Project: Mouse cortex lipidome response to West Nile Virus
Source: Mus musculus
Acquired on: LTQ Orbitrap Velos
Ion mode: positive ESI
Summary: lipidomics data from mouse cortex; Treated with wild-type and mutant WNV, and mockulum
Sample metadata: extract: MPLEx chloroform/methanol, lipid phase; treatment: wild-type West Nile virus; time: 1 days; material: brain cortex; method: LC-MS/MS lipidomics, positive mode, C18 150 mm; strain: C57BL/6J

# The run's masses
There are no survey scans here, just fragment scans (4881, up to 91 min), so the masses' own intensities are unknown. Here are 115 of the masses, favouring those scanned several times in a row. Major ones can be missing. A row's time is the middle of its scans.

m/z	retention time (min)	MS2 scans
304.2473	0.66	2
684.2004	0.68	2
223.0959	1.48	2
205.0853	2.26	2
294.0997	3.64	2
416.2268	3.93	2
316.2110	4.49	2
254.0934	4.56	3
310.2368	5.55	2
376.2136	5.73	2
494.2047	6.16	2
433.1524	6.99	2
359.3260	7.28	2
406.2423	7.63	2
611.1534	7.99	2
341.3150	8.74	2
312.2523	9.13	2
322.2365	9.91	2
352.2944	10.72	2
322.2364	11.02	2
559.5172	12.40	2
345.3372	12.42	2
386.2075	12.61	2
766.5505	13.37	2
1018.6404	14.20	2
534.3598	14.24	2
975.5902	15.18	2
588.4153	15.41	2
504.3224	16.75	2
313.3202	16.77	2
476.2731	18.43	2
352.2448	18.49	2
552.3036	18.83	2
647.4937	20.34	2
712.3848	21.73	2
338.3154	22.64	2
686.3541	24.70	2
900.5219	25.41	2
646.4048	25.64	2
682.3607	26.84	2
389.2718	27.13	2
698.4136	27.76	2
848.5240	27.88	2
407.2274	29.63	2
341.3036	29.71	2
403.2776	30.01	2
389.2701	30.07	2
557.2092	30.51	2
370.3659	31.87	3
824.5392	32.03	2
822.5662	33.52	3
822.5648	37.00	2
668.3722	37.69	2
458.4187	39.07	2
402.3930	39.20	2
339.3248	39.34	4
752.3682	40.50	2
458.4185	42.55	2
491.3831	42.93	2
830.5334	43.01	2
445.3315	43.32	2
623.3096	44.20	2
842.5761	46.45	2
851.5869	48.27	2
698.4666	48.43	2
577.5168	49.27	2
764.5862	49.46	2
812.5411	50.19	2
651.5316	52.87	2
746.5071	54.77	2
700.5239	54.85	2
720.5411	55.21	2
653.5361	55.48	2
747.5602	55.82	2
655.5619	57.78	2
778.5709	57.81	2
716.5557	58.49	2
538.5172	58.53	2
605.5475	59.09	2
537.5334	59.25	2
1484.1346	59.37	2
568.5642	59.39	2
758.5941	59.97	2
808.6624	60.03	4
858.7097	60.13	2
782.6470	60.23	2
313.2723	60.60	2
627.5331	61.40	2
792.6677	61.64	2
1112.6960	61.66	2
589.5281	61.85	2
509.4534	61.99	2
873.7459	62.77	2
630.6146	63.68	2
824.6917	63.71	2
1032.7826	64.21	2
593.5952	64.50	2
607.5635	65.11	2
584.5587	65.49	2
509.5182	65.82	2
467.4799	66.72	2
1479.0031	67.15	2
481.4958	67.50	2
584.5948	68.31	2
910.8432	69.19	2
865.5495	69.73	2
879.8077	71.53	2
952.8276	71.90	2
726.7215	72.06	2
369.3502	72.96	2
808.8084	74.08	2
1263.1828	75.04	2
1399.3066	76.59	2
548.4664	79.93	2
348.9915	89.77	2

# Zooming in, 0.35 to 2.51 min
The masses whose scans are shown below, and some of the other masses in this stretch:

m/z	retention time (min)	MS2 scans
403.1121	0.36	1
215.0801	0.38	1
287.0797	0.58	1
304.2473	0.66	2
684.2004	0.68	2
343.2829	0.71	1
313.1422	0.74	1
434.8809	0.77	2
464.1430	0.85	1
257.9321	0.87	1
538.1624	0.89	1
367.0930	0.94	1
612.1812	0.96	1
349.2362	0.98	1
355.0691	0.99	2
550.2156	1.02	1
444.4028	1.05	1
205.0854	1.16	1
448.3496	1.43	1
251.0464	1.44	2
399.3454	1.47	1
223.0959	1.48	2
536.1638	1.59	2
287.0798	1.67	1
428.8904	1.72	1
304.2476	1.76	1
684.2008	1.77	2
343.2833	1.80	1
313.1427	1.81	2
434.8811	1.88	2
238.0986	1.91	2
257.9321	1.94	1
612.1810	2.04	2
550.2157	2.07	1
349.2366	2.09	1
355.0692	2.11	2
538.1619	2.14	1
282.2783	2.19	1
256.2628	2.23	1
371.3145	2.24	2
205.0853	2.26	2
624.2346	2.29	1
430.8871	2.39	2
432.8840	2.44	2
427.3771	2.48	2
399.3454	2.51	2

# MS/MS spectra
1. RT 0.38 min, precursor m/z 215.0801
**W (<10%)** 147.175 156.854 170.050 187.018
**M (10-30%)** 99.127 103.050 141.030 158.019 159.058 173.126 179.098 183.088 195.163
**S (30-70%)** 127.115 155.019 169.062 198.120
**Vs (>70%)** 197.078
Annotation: Not annotated.

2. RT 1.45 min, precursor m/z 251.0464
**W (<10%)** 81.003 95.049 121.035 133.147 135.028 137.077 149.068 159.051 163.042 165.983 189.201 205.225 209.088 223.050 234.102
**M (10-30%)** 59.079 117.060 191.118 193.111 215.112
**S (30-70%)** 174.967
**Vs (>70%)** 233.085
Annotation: Likely inorganic or metal-containing ion. A better scan would help confirm this.

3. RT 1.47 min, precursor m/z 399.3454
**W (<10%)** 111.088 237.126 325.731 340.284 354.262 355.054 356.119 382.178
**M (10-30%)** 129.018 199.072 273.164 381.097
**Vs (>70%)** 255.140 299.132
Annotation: Tentative composition C24H47O4+. Some main peaks are unassigned, so the spectrum may be mixed.

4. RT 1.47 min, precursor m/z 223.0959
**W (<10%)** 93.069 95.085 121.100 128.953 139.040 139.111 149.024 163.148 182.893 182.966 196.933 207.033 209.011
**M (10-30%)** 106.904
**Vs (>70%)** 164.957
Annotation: Tentative composition C12H15O4+. This spectrum alone may not be enough to confirm it. Some main peaks are unassigned, so the spectrum may be mixed.

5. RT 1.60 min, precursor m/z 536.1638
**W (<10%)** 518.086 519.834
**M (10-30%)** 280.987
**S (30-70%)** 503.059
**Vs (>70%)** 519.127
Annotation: Likely siloxane background ion. A better scan would help confirm this.

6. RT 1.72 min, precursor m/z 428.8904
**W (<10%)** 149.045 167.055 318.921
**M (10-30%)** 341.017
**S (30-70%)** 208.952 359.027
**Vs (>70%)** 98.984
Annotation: Likely Tris(1,3-dichloro-2-propyl) phosphate, O=P(OC(CCl)CCl)(OC(CCl)CCl)OC(CCl)CCl or a close isomer (C9H15Cl6O4P, [M+H]+). Class: Organic phosphoric acids and derivatives.
Chance of each structure for C9H15Cl6O4P [M+H]+: Tris(1,3-dichloro-2-propyl) phosphate, O=P(OC(CCl)CCl)(OC(CCl)CCl)OC(CCl)CCl: 0.40 | something else: 0.60
Fragment ions: 208.952 C3H8Cl2O4P+

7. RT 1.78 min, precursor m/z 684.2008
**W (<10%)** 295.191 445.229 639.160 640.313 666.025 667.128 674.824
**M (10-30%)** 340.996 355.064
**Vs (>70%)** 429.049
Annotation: Likely siloxane background ion. A better scan would help confirm this.

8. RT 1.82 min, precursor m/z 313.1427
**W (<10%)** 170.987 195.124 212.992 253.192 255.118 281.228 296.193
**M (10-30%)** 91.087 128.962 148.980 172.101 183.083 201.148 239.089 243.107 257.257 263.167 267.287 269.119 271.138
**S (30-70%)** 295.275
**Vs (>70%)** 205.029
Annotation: Tentative composition C19H21O4+. A better scan would help confirm this. Some main peaks are unassigned, so the spectrum may be mixed.

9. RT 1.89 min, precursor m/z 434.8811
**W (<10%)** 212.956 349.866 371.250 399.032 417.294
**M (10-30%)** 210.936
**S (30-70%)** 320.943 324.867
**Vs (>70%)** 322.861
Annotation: Likely inorganic or metal-containing ion. A better scan would help confirm this.

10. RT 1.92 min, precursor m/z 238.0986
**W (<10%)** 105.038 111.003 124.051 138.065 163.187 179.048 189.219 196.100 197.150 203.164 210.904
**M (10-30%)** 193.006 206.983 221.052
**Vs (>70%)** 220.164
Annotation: The ion is C13H17ClNO+. A better scan would help confirm this. Some main peaks are unassigned, so the spectrum may be mixed.

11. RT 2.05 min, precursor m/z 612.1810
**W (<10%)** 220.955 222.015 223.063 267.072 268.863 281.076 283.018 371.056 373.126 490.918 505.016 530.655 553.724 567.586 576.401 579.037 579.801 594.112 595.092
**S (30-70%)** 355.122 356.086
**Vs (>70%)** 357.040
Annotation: Likely siloxane background ion. A better scan would help confirm this.

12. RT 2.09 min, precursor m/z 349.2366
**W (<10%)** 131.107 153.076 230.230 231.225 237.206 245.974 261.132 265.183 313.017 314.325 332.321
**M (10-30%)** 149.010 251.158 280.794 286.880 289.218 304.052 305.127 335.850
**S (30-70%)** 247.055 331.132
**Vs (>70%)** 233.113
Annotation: Tentative composition C21H33O4+. A better scan would help confirm this. Some main peaks are unassigned, so the spectrum may be mixed.

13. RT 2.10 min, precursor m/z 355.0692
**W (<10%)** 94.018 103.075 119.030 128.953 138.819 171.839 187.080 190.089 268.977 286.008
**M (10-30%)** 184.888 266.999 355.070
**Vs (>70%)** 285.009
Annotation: Likely siloxane background ion.

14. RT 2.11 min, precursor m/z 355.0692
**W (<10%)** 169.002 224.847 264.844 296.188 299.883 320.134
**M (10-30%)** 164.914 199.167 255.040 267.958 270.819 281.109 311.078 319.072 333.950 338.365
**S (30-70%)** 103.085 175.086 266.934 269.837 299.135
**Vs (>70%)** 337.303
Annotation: Likely siloxane background ion. A better scan would help confirm this.

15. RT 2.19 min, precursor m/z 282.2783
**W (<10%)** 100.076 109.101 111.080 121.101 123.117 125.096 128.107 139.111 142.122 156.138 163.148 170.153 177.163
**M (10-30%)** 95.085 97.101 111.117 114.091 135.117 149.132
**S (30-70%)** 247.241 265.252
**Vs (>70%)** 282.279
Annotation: A weak lead: FA 18:1 amide, C18H35NO, [M+H]+.
Fragment ions: 95.085 C7H11+ | 97.101 C7H13+ | 100.076 C5H10NO+ | 109.101 C8H13+ | 111.080 C7H11O+ | 111.117 C8H15+ | 114.091 C6H12NO+ | 121.101 C9H13+ | 123.117 C9H15+ | 125.096 C8H13O+ | 128.107 C7H14NO+ | 135.117 C10H15+ | 139.111 C9H15O+ | 142.122 C8H16NO+ | 149.132 C11H17+ | 156.138 C9H18NO+ | 170.153 C10H20NO+ | 247.241 C18H31+ (loss of H2O + NH3) | 265.252 C18H33O+ (loss of NH3) | 282.279 C18H36NO+ (precursor)

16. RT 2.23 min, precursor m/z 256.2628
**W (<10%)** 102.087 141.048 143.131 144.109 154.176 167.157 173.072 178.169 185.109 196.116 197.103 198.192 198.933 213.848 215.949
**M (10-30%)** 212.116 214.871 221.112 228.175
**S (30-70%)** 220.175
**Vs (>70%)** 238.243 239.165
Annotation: Tentative composition C16H34NO+. A better scan would help confirm this. Some main peaks are unassigned, so the spectrum may be mixed.

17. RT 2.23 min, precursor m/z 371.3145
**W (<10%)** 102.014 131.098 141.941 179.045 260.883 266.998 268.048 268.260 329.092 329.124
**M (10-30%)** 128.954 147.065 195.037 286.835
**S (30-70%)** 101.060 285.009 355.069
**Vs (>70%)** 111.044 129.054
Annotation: Tentative composition C22H43O4+. This spectrum alone may not be enough to confirm it.
Chance of each structure for C22H42O4 [M+H]+: Di(2-ethylhexyl) adipate, CCCCC(CC)COC(=O)CCCCC(=O)OCC(CC)CCCC: 0.35 | Dioctyl adipate, CCCCCCCCOC(=O)CCCCC(=O)OCCCCCCCC: 0.05 | something else: 0.60
Fragment ions: 101.060 C5H9O2+ | 111.044 C6H7O2+ | 129.054 C6H9O3+ | 147.065 C6H11O4+

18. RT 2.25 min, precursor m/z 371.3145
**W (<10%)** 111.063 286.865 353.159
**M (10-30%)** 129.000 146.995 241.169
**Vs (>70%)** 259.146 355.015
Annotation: The ion is C22H43O4+. A better scan would help confirm this. Some main peaks are unassigned, so the spectrum may be mixed.

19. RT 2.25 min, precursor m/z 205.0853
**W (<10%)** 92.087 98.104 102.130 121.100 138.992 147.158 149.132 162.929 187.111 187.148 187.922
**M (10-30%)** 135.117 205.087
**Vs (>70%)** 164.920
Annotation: Likely inorganic or metal-containing ion. A better scan would help confirm this.

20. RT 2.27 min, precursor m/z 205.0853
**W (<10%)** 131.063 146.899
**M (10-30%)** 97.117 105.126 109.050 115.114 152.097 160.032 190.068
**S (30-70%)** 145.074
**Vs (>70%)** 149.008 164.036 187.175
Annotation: Tentative composition C12H13O3+. A better scan would help confirm this. Some main peaks are unassigned, so the spectrum may be mixed.

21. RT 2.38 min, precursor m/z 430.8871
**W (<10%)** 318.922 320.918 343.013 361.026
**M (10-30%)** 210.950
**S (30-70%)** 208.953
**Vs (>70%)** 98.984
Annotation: Likely inorganic or metal-containing ion.

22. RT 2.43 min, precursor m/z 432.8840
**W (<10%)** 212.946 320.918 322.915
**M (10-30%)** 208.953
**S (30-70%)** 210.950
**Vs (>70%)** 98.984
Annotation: Likely inorganic or metal-containing ion.

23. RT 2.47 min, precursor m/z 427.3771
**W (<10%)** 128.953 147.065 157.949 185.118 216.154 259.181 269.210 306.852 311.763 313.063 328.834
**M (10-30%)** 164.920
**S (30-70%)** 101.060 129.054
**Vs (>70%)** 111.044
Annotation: C26H51O4+; most likely C26H50O4 as [M+H]+. No structure assigned.
Chance of each structure for C26H50O4 [M+H]+: bis(8-methylnonyl) hexanedioate, CC(C)CCCCCCCOC(=O)CCCCC(=O)OCCCCCCCC(C)C: 0.21 | didecyl hexanedioate, CCCCCCCCCCOC(=O)CCCCC(=O)OCCCCCCCCCC: 0.08 | bis(5-methyl-2-propan-2-ylhexyl) hexanedioate, CC(C)CCC(COC(=O)CCCCC(=O)OCC(CCC(C)C)C(C)C)C(C)C: 0.03 | something else: 0.68
Fragment ions: 101.060 C5H9O2+ | 111.044 C6H7O2+ | 129.054 C6H9O3+ | 269.210 C16H29O3+

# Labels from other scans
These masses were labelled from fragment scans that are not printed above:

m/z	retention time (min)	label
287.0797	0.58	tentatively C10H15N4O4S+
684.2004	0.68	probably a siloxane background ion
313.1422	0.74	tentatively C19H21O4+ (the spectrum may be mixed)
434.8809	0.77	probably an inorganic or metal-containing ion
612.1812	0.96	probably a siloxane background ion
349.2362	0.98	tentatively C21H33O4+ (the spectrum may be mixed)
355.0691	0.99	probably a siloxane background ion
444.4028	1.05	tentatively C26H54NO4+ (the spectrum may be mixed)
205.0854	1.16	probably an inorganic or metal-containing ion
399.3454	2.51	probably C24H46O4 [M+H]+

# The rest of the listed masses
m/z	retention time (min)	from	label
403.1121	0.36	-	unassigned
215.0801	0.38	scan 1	unassigned
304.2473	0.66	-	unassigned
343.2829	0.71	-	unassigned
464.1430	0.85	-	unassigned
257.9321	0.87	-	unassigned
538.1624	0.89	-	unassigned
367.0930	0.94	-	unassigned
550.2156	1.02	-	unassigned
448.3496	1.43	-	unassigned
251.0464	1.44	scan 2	probably an inorganic or metal-containing ion
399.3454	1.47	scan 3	tentatively C24H47O4+ (the spectrum may be mixed)
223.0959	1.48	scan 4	tentatively C12H15O4+ (the spectrum may be mixed)
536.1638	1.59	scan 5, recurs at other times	probably a siloxane background ion (perhaps background, or a peak's tail)
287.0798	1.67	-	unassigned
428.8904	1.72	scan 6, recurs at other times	likely Tris(1,3-dichloro-2-propyl) phosphate or an isomer, C9H15Cl6O4P [M+H]+, usually a lab contaminant (perhaps background, or a peak's tail)
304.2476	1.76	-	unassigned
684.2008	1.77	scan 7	probably a siloxane background ion
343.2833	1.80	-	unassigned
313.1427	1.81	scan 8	tentatively C19H21O4+ (the spectrum may be mixed)
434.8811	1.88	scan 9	probably an inorganic or metal-containing ion
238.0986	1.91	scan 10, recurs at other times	probably C13H17ClNO+ (the spectrum may be mixed) (perhaps background, or a peak's tail)
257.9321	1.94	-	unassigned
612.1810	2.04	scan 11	probably a siloxane background ion
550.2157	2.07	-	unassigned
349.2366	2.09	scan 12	tentatively C21H33O4+ (the spectrum may be mixed)
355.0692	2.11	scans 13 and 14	probably a siloxane background ion
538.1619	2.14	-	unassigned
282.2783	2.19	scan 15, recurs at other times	tentatively FA 18:1 amide, C18H35NO [M+H]+, usually a lab contaminant (perhaps background, or a peak's tail)
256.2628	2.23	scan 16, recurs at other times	tentatively C16H34NO+ (the spectrum may be mixed) (perhaps background, or a peak's tail)
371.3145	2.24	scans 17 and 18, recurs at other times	tentatively C22H43O4+ (perhaps background, or a peak's tail)
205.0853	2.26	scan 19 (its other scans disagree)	probably an inorganic or metal-containing ion
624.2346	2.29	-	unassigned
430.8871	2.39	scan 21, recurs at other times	probably an inorganic or metal-containing ion (perhaps background, or a peak's tail)
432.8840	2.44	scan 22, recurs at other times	probably an inorganic or metal-containing ion (perhaps background, or a peak's tail)
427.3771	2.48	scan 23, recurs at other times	probably C26H50O4 [M+H]+ (perhaps background, or a peak's tail)